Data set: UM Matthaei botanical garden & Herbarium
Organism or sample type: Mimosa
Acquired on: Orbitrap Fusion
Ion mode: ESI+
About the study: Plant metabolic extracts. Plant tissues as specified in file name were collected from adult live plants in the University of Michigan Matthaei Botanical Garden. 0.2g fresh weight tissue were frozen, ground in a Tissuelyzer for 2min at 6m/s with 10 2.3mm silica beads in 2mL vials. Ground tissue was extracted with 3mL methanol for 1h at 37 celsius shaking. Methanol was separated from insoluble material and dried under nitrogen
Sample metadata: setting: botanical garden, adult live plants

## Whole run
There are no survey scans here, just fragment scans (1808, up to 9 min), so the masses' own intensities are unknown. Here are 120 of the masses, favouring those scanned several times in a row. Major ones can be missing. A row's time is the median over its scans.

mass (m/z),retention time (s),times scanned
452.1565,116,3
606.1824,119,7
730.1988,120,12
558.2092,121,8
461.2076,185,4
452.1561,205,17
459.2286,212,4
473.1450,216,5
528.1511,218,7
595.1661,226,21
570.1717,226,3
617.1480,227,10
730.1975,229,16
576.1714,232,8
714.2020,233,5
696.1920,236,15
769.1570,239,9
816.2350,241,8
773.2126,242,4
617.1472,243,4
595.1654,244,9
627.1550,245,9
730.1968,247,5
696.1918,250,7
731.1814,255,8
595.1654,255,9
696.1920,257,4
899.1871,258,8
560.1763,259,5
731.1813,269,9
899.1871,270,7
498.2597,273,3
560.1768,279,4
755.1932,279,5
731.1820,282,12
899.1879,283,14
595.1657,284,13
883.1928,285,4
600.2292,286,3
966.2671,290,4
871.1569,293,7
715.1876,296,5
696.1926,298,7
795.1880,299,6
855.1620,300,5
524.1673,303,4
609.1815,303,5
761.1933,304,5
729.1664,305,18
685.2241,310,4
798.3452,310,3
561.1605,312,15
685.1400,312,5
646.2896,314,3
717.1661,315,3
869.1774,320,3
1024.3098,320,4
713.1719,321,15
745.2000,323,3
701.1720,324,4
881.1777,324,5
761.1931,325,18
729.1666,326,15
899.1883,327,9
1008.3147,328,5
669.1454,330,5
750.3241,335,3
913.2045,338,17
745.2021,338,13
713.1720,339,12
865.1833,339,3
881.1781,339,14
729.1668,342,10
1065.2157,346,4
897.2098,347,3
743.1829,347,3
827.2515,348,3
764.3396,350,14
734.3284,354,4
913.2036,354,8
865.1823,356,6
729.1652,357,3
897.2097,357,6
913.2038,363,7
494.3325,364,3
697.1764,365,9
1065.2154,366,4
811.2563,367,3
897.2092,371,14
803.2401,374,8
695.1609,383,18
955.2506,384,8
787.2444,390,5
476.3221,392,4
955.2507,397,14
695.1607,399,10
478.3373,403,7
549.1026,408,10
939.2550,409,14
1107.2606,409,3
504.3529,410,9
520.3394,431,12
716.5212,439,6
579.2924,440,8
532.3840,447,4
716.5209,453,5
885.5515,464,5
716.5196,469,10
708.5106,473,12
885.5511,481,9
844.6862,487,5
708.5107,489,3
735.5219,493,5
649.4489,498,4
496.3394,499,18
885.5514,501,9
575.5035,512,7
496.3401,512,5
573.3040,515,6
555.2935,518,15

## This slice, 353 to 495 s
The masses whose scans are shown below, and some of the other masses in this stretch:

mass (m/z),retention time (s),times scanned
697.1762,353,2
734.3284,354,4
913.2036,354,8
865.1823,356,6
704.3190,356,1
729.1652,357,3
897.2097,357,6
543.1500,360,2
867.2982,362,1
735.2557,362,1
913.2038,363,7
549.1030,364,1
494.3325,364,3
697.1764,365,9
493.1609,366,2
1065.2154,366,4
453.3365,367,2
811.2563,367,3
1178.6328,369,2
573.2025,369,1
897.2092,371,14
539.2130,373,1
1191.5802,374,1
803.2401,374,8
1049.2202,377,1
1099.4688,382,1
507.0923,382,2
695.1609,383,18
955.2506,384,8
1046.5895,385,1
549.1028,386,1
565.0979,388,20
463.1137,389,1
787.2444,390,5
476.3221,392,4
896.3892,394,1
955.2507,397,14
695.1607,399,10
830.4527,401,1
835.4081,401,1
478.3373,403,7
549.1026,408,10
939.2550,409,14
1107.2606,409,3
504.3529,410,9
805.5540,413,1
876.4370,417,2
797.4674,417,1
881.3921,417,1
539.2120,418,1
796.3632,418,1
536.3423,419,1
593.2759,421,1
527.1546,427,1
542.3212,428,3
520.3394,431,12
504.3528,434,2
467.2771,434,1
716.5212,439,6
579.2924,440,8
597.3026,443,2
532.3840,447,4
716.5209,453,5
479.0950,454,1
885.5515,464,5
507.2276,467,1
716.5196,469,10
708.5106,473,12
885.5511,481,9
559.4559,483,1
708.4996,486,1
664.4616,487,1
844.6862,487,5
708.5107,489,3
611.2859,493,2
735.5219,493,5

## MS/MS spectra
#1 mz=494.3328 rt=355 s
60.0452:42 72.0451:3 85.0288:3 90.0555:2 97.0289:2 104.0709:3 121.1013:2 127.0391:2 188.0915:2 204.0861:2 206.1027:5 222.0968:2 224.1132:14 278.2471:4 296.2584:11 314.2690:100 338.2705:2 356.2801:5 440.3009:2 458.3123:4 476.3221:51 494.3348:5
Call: Likely formula C24H47NO9 ([M+H]+, ion C24H48NO9+). (p = 0.74).
Fragment ions:
- 60.0452 C2H6NO+
- 206.1027 C8H16NO5+
- 224.1132 C8H18NO6+
- 296.2584 C18H34NO2+ (C6H14O7 lost)
- 314.2690 C18H36NO3+ (C6H12O6 lost)
- 356.2801 C20H38NO4+ (C4H10O5 lost)
- 476.3221 C24H46NO8+ (H2O lost)
- 494.3348 C24H48NO9+ (precursor)

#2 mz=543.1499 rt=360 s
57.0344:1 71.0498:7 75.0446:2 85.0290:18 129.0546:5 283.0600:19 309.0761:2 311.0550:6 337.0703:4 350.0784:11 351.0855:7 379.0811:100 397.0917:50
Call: The ion is C27H27O12+. (p = 0.98).
Fragment ions:
- 71.0498 C4H7O+
- 85.0290 C4H5O2+
- 129.0546 C6H9O3+
- 283.0600 C16H11O5+
- 311.0550 C17H11O6+
- 350.0784 C20H14O6+•
- 379.0811 C21H15O7+ (C6H12O5 lost)
- 397.0917 C21H17O8+ (C6H10O4 lost)

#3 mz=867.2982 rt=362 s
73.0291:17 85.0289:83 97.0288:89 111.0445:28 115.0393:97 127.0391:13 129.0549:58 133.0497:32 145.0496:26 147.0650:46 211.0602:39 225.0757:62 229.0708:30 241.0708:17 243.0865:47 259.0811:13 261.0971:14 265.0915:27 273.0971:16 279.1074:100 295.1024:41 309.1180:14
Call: Low-mass fragments fit 129.0549 C6H9O3+, 115.0393 C5H7O3+, 111.0445 C6H7O2+, 97.0288 C5H5O2+, 85.0289 C4H5O2+, 73.0291 C3H5O2+. No formula scored well. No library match.

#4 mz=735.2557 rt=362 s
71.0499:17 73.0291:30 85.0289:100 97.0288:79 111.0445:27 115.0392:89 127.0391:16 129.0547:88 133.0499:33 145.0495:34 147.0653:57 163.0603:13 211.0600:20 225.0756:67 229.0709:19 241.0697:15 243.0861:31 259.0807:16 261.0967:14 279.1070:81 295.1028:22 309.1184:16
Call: The ion is C28H47O22+. (p = 0.98). Likely class: Organooxygen compounds.
Fragment ions:
- 71.0499 C4H7O+
- 73.0291 C3H5O2+
- 85.0289 C4H5O2+
- 97.0288 C5H5O2+
- 111.0445 C6H7O2+
- 115.0392 C5H7O3+
- 127.0391 C6H7O3+
- 129.0547 C6H9O3+
- 133.0499 C5H9O4+
- 145.0495 C6H9O4+
- 147.0653 C6H11O4+
- 163.0603 C6H11O5+
- 211.0600 C10H11O5+
- 225.0756 C11H13O5+
- 229.0709 C10H13O6+
- 243.0861 C11H15O6+
- 261.0967 C11H17O7+
- 295.1028 C11H19O9+
- 309.1184 C12H21O9+

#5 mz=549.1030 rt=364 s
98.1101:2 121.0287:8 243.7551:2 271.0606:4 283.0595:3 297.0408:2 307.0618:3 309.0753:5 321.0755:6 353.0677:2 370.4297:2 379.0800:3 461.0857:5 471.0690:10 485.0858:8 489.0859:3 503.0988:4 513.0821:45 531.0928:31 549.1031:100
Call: Best ion formula, uncertain: C28H21O12+. (p = 0.82).
Fragment ions:
- 121.0287 C7H5O2+
- 271.0606 C15H11O5+
- 297.0408 C16H9O6+
- 307.0618 C18H11O5+
- 321.0755 C19H13O5+
- 353.0677 C19H13O7+ (C9H8O5 lost)
- 503.0988 C27H19O10+ (CH2O2 lost)
- 513.0821 C28H17O10+ (2 H2O lost)
- 531.0928 C28H19O11+ (H2O lost)
- 549.1031 C28H21O12+ (precursor)

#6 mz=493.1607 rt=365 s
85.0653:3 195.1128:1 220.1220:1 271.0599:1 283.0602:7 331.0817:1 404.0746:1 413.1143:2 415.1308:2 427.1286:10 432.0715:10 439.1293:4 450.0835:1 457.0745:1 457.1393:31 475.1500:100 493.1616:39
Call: Candidate ion formulas, none certain: C26H25N2O8+, score 0.64. Under C26H25N2O8+: assigned ions: 475.1500 C26H23N2O7+, 457.1393 C26H21N2O6+, 439.1293 C26H19N2O5+, 427.1286 C25H19N2O5+, 283.0602 C16H11O5+. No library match.

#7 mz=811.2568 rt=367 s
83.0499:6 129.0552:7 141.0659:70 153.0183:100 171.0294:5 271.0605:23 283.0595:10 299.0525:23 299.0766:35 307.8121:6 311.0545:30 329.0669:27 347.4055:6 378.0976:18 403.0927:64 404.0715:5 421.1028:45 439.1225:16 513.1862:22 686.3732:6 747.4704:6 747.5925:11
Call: Low-mass fragments fit 141.0659 C6H9N2O2+, 129.0552 C6H9O3+, 83.0499 C5H7O+. No formula scored well. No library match.

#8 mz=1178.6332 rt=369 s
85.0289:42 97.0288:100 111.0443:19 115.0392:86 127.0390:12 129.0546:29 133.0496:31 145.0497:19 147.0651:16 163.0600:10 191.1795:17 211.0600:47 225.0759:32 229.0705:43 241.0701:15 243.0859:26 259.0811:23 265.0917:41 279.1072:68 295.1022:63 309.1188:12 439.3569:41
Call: Tentatively CC1OC(OC2C(OC3CCC4(C)C(CCC5(C)C4CC=C4C6CC(C)(C)CCC6(C(=O)O)CCC45C)C3(C)C)OCC(O)C2OC2OCC(OC3OC(CO)C(O)C(O)C3O)C(O)C2O)C(O)C(OC2OCC(O)C(O)C2O)C1O or a related isomer (C57H92O24, [M+NH4]+). (p = 0.52). Likely class: Prenol lipids.
Fragment ions:
- 85.0289 C4H5O2+
- 97.0288 C5H5O2+
- 111.0443 C6H7O2+
- 115.0392 C5H7O3+
- 127.0390 C6H7O3+
- 129.0546 C6H9O3+
- 133.0496 C5H9O4+
- 145.0497 C6H9O4+
- 147.0651 C6H11O4+
- 163.0600 C6H11O5+
- 191.1795 C14H23+
- 211.0600 C10H11O5+
- 225.0759 C11H13O5+
- 229.0705 C10H13O6+
- 259.0811 C11H15O7+
- 265.0917 C10H17O8+
- 295.1022 C11H19O9+
- 309.1188 C12H21O9+
- 439.3569 C30H47O2+

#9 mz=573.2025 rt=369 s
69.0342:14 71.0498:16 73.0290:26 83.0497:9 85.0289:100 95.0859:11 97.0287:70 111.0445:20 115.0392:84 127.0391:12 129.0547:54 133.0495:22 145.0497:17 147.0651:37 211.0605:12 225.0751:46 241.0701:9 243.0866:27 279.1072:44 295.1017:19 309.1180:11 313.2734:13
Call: The ion is C22H37O17+. (p = 0.90). Likely class: Organooxygen compounds.
Fragment ions:
- 69.0342 C4H5O+
- 71.0498 C4H7O+
- 73.0290 C3H5O2+
- 83.0497 C5H7O+
- 85.0289 C4H5O2+
- 95.0859 C7H11+
- 97.0287 C5H5O2+
- 111.0445 C6H7O2+
- 115.0392 C5H7O3+
- 127.0391 C6H7O3+
- 129.0547 C6H9O3+
- 133.0495 C5H9O4+
- 145.0497 C6H9O4+
- 147.0651 C6H11O4+
- 211.0605 C10H11O5+
- 243.0866 C11H15O6+
- 279.1072 C11H19O8+
- 309.1180 C12H21O9+

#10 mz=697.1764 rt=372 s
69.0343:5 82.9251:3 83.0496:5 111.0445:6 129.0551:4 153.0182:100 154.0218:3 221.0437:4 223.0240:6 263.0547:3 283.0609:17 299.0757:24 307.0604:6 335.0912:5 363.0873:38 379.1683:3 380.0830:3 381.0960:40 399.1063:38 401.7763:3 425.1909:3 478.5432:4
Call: Likely formula C34H32O16 ([M+H]+, ion C34H33O16+). (p = 0.85). Likely class: Flavonoids.
Fragment ions:
- 69.0343 C4H5O+
- 83.0496 C5H7O+
- 111.0445 C6H7O2+
- 223.0240 C10H7O6+
- 283.0609 C16H11O5+
- 307.0604 C18H11O5+
- 335.0912 C20H15O5+
- 363.0873 C21H15O6+

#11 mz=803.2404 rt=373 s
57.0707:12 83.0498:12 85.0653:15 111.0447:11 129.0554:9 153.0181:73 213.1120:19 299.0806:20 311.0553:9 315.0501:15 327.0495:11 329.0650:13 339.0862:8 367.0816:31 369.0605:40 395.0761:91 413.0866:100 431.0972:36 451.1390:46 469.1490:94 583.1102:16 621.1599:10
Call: Low-mass fragments fit 129.0554 C6H9O3+, 111.0447 C6H7O2+, 85.0653 C5H9O+, 83.0498 C5H7O+, 57.0707 C4H9+. No formula scored well. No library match.

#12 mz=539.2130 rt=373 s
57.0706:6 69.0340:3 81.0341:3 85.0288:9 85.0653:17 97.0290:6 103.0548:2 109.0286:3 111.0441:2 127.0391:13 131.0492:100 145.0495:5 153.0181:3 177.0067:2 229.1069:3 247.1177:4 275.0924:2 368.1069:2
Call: The ion is C26H35O12+. (p = 0.92).
Fragment ions:
- 57.0706 C4H9+
- 85.0288 C4H5O2+
- 85.0653 C5H9O+
- 97.0290 C5H5O2+
- 127.0391 C6H7O3+
- 131.0492 C9H7O+
- 145.0495 C6H9O4+

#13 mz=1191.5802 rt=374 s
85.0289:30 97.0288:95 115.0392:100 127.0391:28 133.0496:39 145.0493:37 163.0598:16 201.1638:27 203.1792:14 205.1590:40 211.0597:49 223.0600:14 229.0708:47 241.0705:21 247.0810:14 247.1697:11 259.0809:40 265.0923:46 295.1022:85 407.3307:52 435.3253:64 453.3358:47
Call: Best ion formula, uncertain: C57H91O26+. (p = 0.85). Likely class: Prenol lipids.
Fragment ions:
- 85.0289 C4H5O2+
- 97.0288 C5H5O2+
- 115.0392 C5H7O3+
- 127.0391 C6H7O3+
- 133.0496 C5H9O4+
- 145.0493 C6H9O4+
- 163.0598 C6H11O5+
- 201.1638 C15H21+
- 203.1792 C15H23+
- 205.1590 C14H21O+
- 223.0600 C11H11O5+
- 229.0708 C10H13O6+
- 241.0705 C11H13O6+
- 247.1697 C16H23O2+
- 265.0923 C10H17O8+
- 295.1022 C11H19O9+
- 407.3307 C29H43O+

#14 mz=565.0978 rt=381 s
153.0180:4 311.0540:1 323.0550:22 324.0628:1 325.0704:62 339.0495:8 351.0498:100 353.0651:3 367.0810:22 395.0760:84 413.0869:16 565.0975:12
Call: Best ion formula, uncertain: C28H21O13+. (p = 0.73).
Fragment ions:
- 323.0550 C18H11O6+
- 325.0704 C18H13O6+
- 351.0498 C19H11O7+
- 367.0810 C20H15O7+ (C8H6O6 lost)
- 395.0760 C21H15O8+ (C7H6O5 lost)
- 413.0869 C21H17O9+ (C7H4O4 lost)
- 565.0975 C28H21O13+ (precursor)

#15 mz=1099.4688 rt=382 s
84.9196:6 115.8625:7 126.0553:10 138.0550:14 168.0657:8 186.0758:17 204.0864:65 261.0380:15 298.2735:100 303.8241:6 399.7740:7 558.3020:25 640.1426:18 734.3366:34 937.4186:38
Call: Best ion formula, uncertain: C54H76NaO22+. This ion alone may not settle the call. Some main peaks are unassigned, so the spectrum may be mixed.

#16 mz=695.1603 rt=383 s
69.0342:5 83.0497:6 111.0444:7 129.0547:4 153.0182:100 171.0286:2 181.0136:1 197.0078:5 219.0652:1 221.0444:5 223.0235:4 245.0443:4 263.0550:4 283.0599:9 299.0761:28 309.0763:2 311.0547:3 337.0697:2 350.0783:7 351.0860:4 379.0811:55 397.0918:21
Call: Low-mass fragments fit 111.0444 C6H7O2+, 83.0497 C5H7O+. No formula scored well. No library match.

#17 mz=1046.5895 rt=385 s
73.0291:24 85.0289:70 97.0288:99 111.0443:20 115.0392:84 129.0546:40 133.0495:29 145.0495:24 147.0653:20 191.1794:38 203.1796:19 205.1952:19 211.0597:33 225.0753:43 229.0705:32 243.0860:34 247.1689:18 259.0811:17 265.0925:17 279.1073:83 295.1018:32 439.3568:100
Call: Likely formula C52H84O20 ([M+NH4]+, ion C52H88NO20+). (p = 0.99). Likely class: Prenol lipids.
Possible structures for C52H84O20 [M+NH4]+ (probability):
- 0.17 CC1OC(OC2C(CO)OC(OC3CCC4(C)C(CCC5(C)C4CC=C4C6CC(C)(C)CCC6(C(=O)O)CCC45C)C3(C)C)C(O)C2O)C(O)C(OC2OCC(OC3OCC(O)C(O)C3O)C(O)C2O)C1O
- 0.04 CC1OC(OC2COC(OC3CCC4(C)C(CCC5(C)C4CC=C4C6CC(C)(C)CCC6(C(=O)O)CCC45C)C3(C)C)C(OC3OCC(O)C(O)C3O)C2O)C(OC2OC(CO)C(O)C(O)C2O)C(O)C1O (in silico)
- 0.04 CC1OC(OC2COC(OC3CCC4(C)C(CCC5(C)C4CC=C4C6CC(C)(C)CCC6(C(=O)O)CCC45C)C3(C)C)C(O)C2O)C(OC2OCC(O)C(OC3OC(CO)C(O)C(O)C3O)C2O)C(O)C1O
- 0.04 CC1OC(OC2C(OC3CCC4(C)C(CCC5(C)C4CC=C4C6CC(C)(C)CCC6(C(=O)O)CCC45C)C3(C)C)OCC(O)C2O)C(O)C(OC2OCC(OC3OC(CO)C(O)C(O)C3O)C(O)C2O)C1O
- 0.71 something else
Fragment ions:
- 73.0291 C3H5O2+
- 85.0289 C4H5O2+
- 97.0288 C5H5O2+
- 111.0443 C6H7O2+
- 115.0392 C5H7O3+
- 129.0546 C6H9O3+
- 133.0495 C5H9O4+
- 145.0495 C6H9O4+
- 147.0653 C6H11O4+
- 191.1794 C14H23+
- 203.1796 C15H23+
- 205.1952 C15H25+
- 229.0705 C10H13O6+
- 259.0811 C11H15O7+
- 265.0925 C10H17O8+
- 279.1073 C11H19O8+
- 439.3568 C30H47O2+

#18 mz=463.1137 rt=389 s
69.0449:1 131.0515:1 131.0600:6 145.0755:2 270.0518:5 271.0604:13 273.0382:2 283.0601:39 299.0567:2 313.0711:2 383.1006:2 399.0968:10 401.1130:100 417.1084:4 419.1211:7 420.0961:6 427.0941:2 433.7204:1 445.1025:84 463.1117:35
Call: The ion is best explained as C17H16FN8O7+.
Fragment ions:
- 131.0600 C8H7N2+
- 270.0518 C13H8N3O4+ (C4H8FN5O3 lost)
- 399.0968 C16H12FN8O4+ (CH2O2 + H2O lost)
- 401.1130 C16H14FN8O4+ (CH2O3 lost)
- 445.1025 C17H14FN8O6+ (H2O lost)
- 463.1117 C17H16FN8O7+ (precursor)

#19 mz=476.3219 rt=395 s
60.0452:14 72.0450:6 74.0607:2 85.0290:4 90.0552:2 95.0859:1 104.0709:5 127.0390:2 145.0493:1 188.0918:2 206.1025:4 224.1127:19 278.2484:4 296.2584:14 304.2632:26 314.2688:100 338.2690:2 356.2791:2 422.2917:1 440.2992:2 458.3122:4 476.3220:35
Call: C24H46NO8+ fits the precursor's mass; [M+H]+ of C24H45NO8. Structure not assigned.
Fragment ions:
- 60.0452 C2H6NO+
- 72.0450 C3H6NO+
- 104.0709 C4H10NO2+
- 206.1025 C8H16NO5+
- 224.1127 C8H18NO6+
- 278.2484 C18H32NO+ (C6H14O7 lost)
- 296.2584 C18H34NO2+ (C6H12O6 lost)
- 314.2688 C18H36NO3+ (C6H10O5 lost)
- 458.3122 C24H44NO7+ (H2O lost)
- 476.3220 C24H46NO8+ (precursor)

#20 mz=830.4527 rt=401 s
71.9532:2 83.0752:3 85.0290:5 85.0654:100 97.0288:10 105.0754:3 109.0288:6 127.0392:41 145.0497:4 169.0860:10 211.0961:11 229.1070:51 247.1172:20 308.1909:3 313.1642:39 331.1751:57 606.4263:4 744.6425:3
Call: Best ion formula, uncertain: C41H68NO16+. (p = 0.86).
Fragment ions:
- 85.0290 C4H5O2+
- 85.0654 C5H9O+
- 97.0288 C5H5O2+
- 109.0288 C6H5O2+
- 127.0392 C6H7O3+
- 145.0497 C6H9O4+
- 169.0860 C9H13O3+
- 229.1070 C11H17O5+
- 331.1751 C16H27O7+

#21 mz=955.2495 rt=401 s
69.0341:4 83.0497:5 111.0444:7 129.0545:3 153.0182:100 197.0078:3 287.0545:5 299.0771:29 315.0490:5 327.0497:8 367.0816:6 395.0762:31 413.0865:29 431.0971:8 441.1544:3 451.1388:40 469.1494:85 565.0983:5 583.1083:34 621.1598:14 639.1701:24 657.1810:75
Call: Best ion formula, uncertain: C45H47O23+. (p = 0.72).
Fragment ions:
- 83.0497 C5H7O+
- 111.0444 C6H7O2+
- 299.0771 C13H15O8+
- 327.0497 C17H11O7+
- 367.0816 C20H15O7+
- 395.0762 C21H15O8+
- 413.0865 C21H17O9+
- 431.0971 C21H19O10+
- 451.1388 C25H23O8+
- 469.1494 C25H25O9+
- 565.0983 C28H21O13+
- 583.1083 C28H23O14+
- 621.1598 C32H29O13+
- 657.1810 C32H33O15+

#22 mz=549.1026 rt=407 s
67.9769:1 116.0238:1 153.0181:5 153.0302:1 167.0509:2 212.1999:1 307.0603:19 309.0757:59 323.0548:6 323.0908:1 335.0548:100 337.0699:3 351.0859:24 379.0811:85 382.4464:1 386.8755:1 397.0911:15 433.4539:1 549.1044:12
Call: Best ion formula, uncertain: C28H21O12+. (p = 0.60).
Fragment ions:
- 307.0603 C18H11O5+
- 309.0757 C18H13O5+
- 323.0548 C18H11O6+
- 335.0548 C19H11O6+
- 379.0811 C21H15O7+ (C7H6O5 lost)
- 549.1044 C28H21O12+ (precursor)

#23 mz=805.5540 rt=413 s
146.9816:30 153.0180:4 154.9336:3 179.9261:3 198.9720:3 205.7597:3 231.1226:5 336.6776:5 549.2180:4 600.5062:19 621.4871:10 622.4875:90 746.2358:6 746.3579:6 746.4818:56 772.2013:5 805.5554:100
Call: Probably PC 36:4, C44H80NO8P, as [M+Na]+. What was isolated is the M+1 isotope of that ion. (p = 0.86)

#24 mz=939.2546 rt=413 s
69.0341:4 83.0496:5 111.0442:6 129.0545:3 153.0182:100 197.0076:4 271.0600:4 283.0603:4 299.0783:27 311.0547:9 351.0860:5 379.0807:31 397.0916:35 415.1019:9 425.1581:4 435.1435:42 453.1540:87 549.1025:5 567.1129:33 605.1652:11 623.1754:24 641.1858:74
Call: Likely formula C45H46O22 ([M+H]+, ion C45H47O22+). (p = 0.87).
Fragment ions:
- 83.0496 C5H7O+
- 111.0442 C6H7O2+
- 271.0600 C15H11O5+
- 299.0783 C13H15O8+
- 351.0860 C20H15O6+
- 397.0916 C21H17O8+
- 435.1435 C25H23O7+
- 453.1540 C25H25O8+
- 549.1025 C28H21O12+
- 567.1129 C28H23O13+
- 605.1652 C32H29O12+

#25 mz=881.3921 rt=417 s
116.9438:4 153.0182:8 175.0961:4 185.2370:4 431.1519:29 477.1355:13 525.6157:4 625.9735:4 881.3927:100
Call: Likely formula C45H62O16 ([M+Na]+, ion C45H62NaO16+). This ion alone may not settle the call. (p = 0.90).
Fragment ions:
- 175.0961 C8H15O4+
- 431.1519 C26H23O6+
- 477.1355 C30H21O6+
- 881.3927 C45H62NaO16+ (precursor)

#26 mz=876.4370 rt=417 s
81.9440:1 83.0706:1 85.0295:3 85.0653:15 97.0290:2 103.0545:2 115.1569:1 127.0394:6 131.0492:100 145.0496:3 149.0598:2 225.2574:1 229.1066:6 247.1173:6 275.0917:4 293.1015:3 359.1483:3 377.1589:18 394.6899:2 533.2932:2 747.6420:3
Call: Appears at about the same time as scan 25, and together they fit one molecule, C45H62O16, as [M+Na]+ there and [M+NH4]+ here. That would make the ion C45H66NO16+.
Fragment ions:
- 85.0653 C5H9O+
- 127.0394 C6H7O3+
- 131.0492 C9H7O+
- 275.0917 C15H15O5+

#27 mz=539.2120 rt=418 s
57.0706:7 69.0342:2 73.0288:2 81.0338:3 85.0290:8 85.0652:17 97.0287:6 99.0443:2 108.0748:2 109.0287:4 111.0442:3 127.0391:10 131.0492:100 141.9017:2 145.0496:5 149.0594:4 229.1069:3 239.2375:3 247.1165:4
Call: The ion is C26H35O12+. (p = 0.92).
Fragment ions:
- 57.0706 C4H9+
- 85.0290 C4H5O2+
- 85.0652 C5H9O+
- 97.0287 C5H5O2+
- 127.0391 C6H7O3+
- 131.0492 C9H7O+
- 145.0496 C6H9O4+
- 149.0594 C9H9O2+

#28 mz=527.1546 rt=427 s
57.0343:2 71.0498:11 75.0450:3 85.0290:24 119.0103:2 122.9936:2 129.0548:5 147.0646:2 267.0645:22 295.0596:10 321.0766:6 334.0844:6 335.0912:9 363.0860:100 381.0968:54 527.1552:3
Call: The ion is C27H27O11+. (p = 0.97).
Fragment ions:
- 71.0498 C4H7O+
- 85.0290 C4H5O2+
- 129.0548 C6H9O3+
- 321.0766 C19H13O5+
- 335.0912 C20H15O5+ (C7H12O6 lost)
- 363.0860 C21H15O6+ (C6H12O5 lost)
- 381.0968 C21H17O7+ (C6H10O4 lost)
- 527.1552 C27H27O11+ (precursor)

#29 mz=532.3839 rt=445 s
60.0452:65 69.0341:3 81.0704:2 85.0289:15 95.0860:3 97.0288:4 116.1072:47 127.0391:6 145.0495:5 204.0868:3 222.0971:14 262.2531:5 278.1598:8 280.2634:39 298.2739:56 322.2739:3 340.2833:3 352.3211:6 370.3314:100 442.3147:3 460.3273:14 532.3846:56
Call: Best ion formula, uncertain: C28H54NO8+. (p = 0.81).
Fragment ions:
- 60.0452 C2H6NO+
- 85.0289 C4H5O2+
- 97.0288 C5H5O2+
- 116.1072 C6H14NO+
- 127.0391 C6H7O3+
- 145.0495 C6H9O4+
- 222.0971 C8H16NO6+
- 262.2531 C18H32N+
- 278.1598 C12H24NO6+
- 280.2634 C18H34NO+
- 298.2739 C18H36NO2+
- 352.3211 C22H42NO2+ (C6H12O6 lost)
- 370.3314 C22H44NO3+ (C6H10O5 lost)
- 460.3273 C24H46NO7+ (C4H8O lost)
- 532.3846 C28H54NO8+ (precursor)

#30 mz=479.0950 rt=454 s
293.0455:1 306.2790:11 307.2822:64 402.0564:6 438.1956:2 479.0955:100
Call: Best ion formula, uncertain: C23H20NaO10+. This ion alone may not settle the call.

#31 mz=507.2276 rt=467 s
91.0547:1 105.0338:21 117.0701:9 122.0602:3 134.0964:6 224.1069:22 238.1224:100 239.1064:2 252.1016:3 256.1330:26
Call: [M+H]+ of Asperphenamate (C32H30N2O4); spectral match. O=C(NC(COC(=O)C(Cc1ccccc1)NC(=O)c1ccccc1)Cc1ccccc1)c1ccccc1. Compound class: Organic acids and derivatives > Carboxylic acids and derivatives.
Fragment ions:
- 105.0338 C7H5O+ benzoyl
- 117.0701 C9H9+
- 122.0602 C7H8NO+ (*NC(=O)c1ccccc1)
- 134.0964 C9H12N+
- 224.1069 C15H14NO+ (*C(Cc1ccccc1)NC(=O)c1ccccc1)
- 256.1330 C16H18NO2+

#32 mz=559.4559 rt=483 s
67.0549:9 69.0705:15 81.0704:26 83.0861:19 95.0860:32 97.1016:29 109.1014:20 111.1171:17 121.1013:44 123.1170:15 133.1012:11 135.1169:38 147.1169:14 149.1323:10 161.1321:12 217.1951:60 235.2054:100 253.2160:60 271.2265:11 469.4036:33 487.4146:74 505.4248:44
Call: Likely formula C32H62O7 ([M+H]+, ion C32H63O7+). (p = 0.95).
Possible structures for C32H62O7 [M+H]+ (probability):
- 0.17 O=C(O)CCCCCCCCC(O)CCCCCCOC(=O)CCCCCCCCC(O)CCCCCCO
- 0.06 O=C(O)CCCCCCCCC(CCCCCCO)OC(=O)CCCCCCCCC(O)CCCCCCO
- 0.77 something else
Fragment ions:
- 67.0549 C5H7+
- 69.0705 C5H9+
- 81.0704 C6H9+
- 83.0861 C6H11+
- 95.0860 C7H11+
- 97.1016 C7H13+
- 109.1014 C8H13+
- 111.1171 C8H15+
- 121.1013 C9H13+
- 123.1170 C9H15+
- 133.1012 C10H13+
- 135.1169 C10H15+
- 147.1169 C11H15+
- 149.1323 C11H17+
- 161.1321 C12H17+
- 217.1951 C16H25+
- 235.2054 C16H27O+
- 487.4146 C32H55O3+
- 505.4248 C32H57O4+ (3 H2O lost)

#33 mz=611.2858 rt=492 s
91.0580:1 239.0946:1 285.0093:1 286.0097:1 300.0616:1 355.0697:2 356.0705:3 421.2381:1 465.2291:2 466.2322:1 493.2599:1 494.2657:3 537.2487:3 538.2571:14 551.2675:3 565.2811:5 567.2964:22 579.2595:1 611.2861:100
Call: Likely formula C35H38N4O6 ([M+H]+, ion C35H39N4O6+). (p = 0.93). Likely class: Tetrapyrroles and derivatives.
Possible structures for C35H38N4O6 [M+H]+ (probability):
- 0.13 CCC1c2cc3[nH]c4c(c3C)C(=O)C(C(=O)O)c4c3nc(cc4[nH]c(cc(n2)C1C)c(C(C)=O)c4C)C(C)C3CCC(=O)OC
- 0.07 C=Cc1c(C)c2cc3nc(c(CC(=O)O)c4[nH]c(c(C)c5nc(cc1[nH]2)C(C)=C5CC)c(C)c4C(=O)O)C(CCC(=O)O)C3C
- 0.05 C=Cc1c(C)c2cc3nc(c(CC(=O)OC)c4nc(cc5[nH]c(cc1[nH]2)c(C)c5CC)C(C)=C4C(=O)O)C(CCC(=O)O)C3C
- 0.04 C=CC1=C(C)c2cc3nc(c(CC(=O)O)c4[nH]c(cc5[nH]c(cc1n2)c(C)c5CC)c(C)c4C(=O)O)C(CCC(=O)O)C3CC
- 0.03 CCC1=C(C)C2=NC1=CC1=NC(=C(CC(=O)O)C3=NC(=CC4=NC(=C2)C(CC)=C4C)C(C)C3CCC(=O)OC)C(C(=O)O)=C1C (in silico)
- 0.68 something else
Fragment ions:
- 355.0697 C16H11N4O6+
- 356.0705 C22H12O5+•
- 538.2571 C32H34N4O4+•
- 551.2675 C33H35N4O4+ (C2H4O2 lost)
- 565.2811 C34H37N4O4+ (CH2O2 lost)
- 567.2964 C34H39N4O4+ (CO2 lost)
- 611.2861 C35H39N4O6+ (precursor)

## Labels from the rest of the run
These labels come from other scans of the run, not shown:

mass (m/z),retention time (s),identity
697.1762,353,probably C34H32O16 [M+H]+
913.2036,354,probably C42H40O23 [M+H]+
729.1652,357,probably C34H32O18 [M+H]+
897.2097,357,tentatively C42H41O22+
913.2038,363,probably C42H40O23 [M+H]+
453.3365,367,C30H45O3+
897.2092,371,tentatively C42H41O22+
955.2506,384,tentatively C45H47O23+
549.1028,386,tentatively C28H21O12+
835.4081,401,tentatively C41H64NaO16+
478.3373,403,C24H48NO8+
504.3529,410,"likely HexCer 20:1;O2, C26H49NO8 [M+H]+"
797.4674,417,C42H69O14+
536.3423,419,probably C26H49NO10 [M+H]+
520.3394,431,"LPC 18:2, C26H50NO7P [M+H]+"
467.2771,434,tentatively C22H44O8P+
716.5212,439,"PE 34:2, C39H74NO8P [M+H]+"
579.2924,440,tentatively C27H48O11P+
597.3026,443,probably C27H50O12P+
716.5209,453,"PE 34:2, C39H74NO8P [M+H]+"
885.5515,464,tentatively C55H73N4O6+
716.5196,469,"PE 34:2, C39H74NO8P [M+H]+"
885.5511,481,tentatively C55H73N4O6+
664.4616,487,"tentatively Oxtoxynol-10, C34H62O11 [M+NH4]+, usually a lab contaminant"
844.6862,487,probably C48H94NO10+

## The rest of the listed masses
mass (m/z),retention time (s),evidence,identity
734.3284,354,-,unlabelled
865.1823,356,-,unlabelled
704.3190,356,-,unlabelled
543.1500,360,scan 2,C27H27O12+
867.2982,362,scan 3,unlabelled
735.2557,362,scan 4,C28H47O22+
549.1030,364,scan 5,tentatively C28H21O12+
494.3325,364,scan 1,probably C24H47NO9 [M+H]+
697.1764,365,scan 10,probably C34H32O16 [M+H]+
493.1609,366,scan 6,unlabelled
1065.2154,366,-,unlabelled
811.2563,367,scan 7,unlabelled
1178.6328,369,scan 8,"tentatively CC1OC(OC2C(OC3CCC4(C)C(CCC5(C)C4CC=C4C6CC(C)(C)CCC6(C(=O)O)CCC45C)C3(C)C)OCC(O)C2OC2OCC(OC3OC(CO)C(O)C(O)C3O)C(O)C2O)C(O)C(OC2OCC(O)C(O)C2O)C1O or an isomer, C57H92O24 [M+NH4]+"
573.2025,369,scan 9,C22H37O17+
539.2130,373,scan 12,C26H35O12+
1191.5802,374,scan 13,tentatively C57H91O26+
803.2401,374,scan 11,unlabelled
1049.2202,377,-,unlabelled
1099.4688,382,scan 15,tentatively C54H76NaO22+ (the spectrum may be mixed)
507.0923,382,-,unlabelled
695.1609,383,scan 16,unlabelled
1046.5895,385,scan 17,probably C52H84O20 [M+NH4]+
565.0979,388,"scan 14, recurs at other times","tentatively C28H21O13+ (perhaps background, or a peak's tail)"
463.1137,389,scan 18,C17H16FN8O7+
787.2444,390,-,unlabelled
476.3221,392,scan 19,probably C24H45NO8 [M+H]+
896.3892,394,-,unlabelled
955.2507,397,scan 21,tentatively C45H47O23+
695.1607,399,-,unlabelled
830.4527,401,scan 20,tentatively C41H68NO16+
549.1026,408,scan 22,tentatively C28H21O12+
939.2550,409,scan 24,probably C45H46O22 [M+H]+
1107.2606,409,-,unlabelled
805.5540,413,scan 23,perhaps an isotope peak of C44H80NNaO8P+
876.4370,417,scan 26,probably C45H62O16 [M+NH4]+
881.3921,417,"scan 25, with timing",probably [M+Na]+ of the molecule that gives 876.4370 (C45H62O16)
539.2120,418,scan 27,C26H35O12+
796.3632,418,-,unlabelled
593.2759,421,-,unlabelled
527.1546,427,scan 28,C27H27O11+
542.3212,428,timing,probably [M+Na]+ of the molecule that gives 520.3394 (LPC 18:2)
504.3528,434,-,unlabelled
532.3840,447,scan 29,tentatively C28H54NO8+
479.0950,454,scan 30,tentatively C23H20NaO10+
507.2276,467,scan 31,"putatively Asperphenamate, C32H30N2O4 [M+H]+"
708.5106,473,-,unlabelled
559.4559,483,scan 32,probably C32H62O7 [M+H]+
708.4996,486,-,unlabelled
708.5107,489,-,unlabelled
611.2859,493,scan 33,probably C35H38N4O6 [M+H]+
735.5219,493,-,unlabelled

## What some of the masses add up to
- At 417 s, 2 masses probably come from one molecule, C45H62O16: 876.4370 [M+NH4]+ and 881.3921 [M+Na]+.
- At 431 s, 2 masses probably come from one molecule, LPC 18:2 (C26H50NO7P): 520.3394 [M+H]+ and 542.3212 [M+Na]+.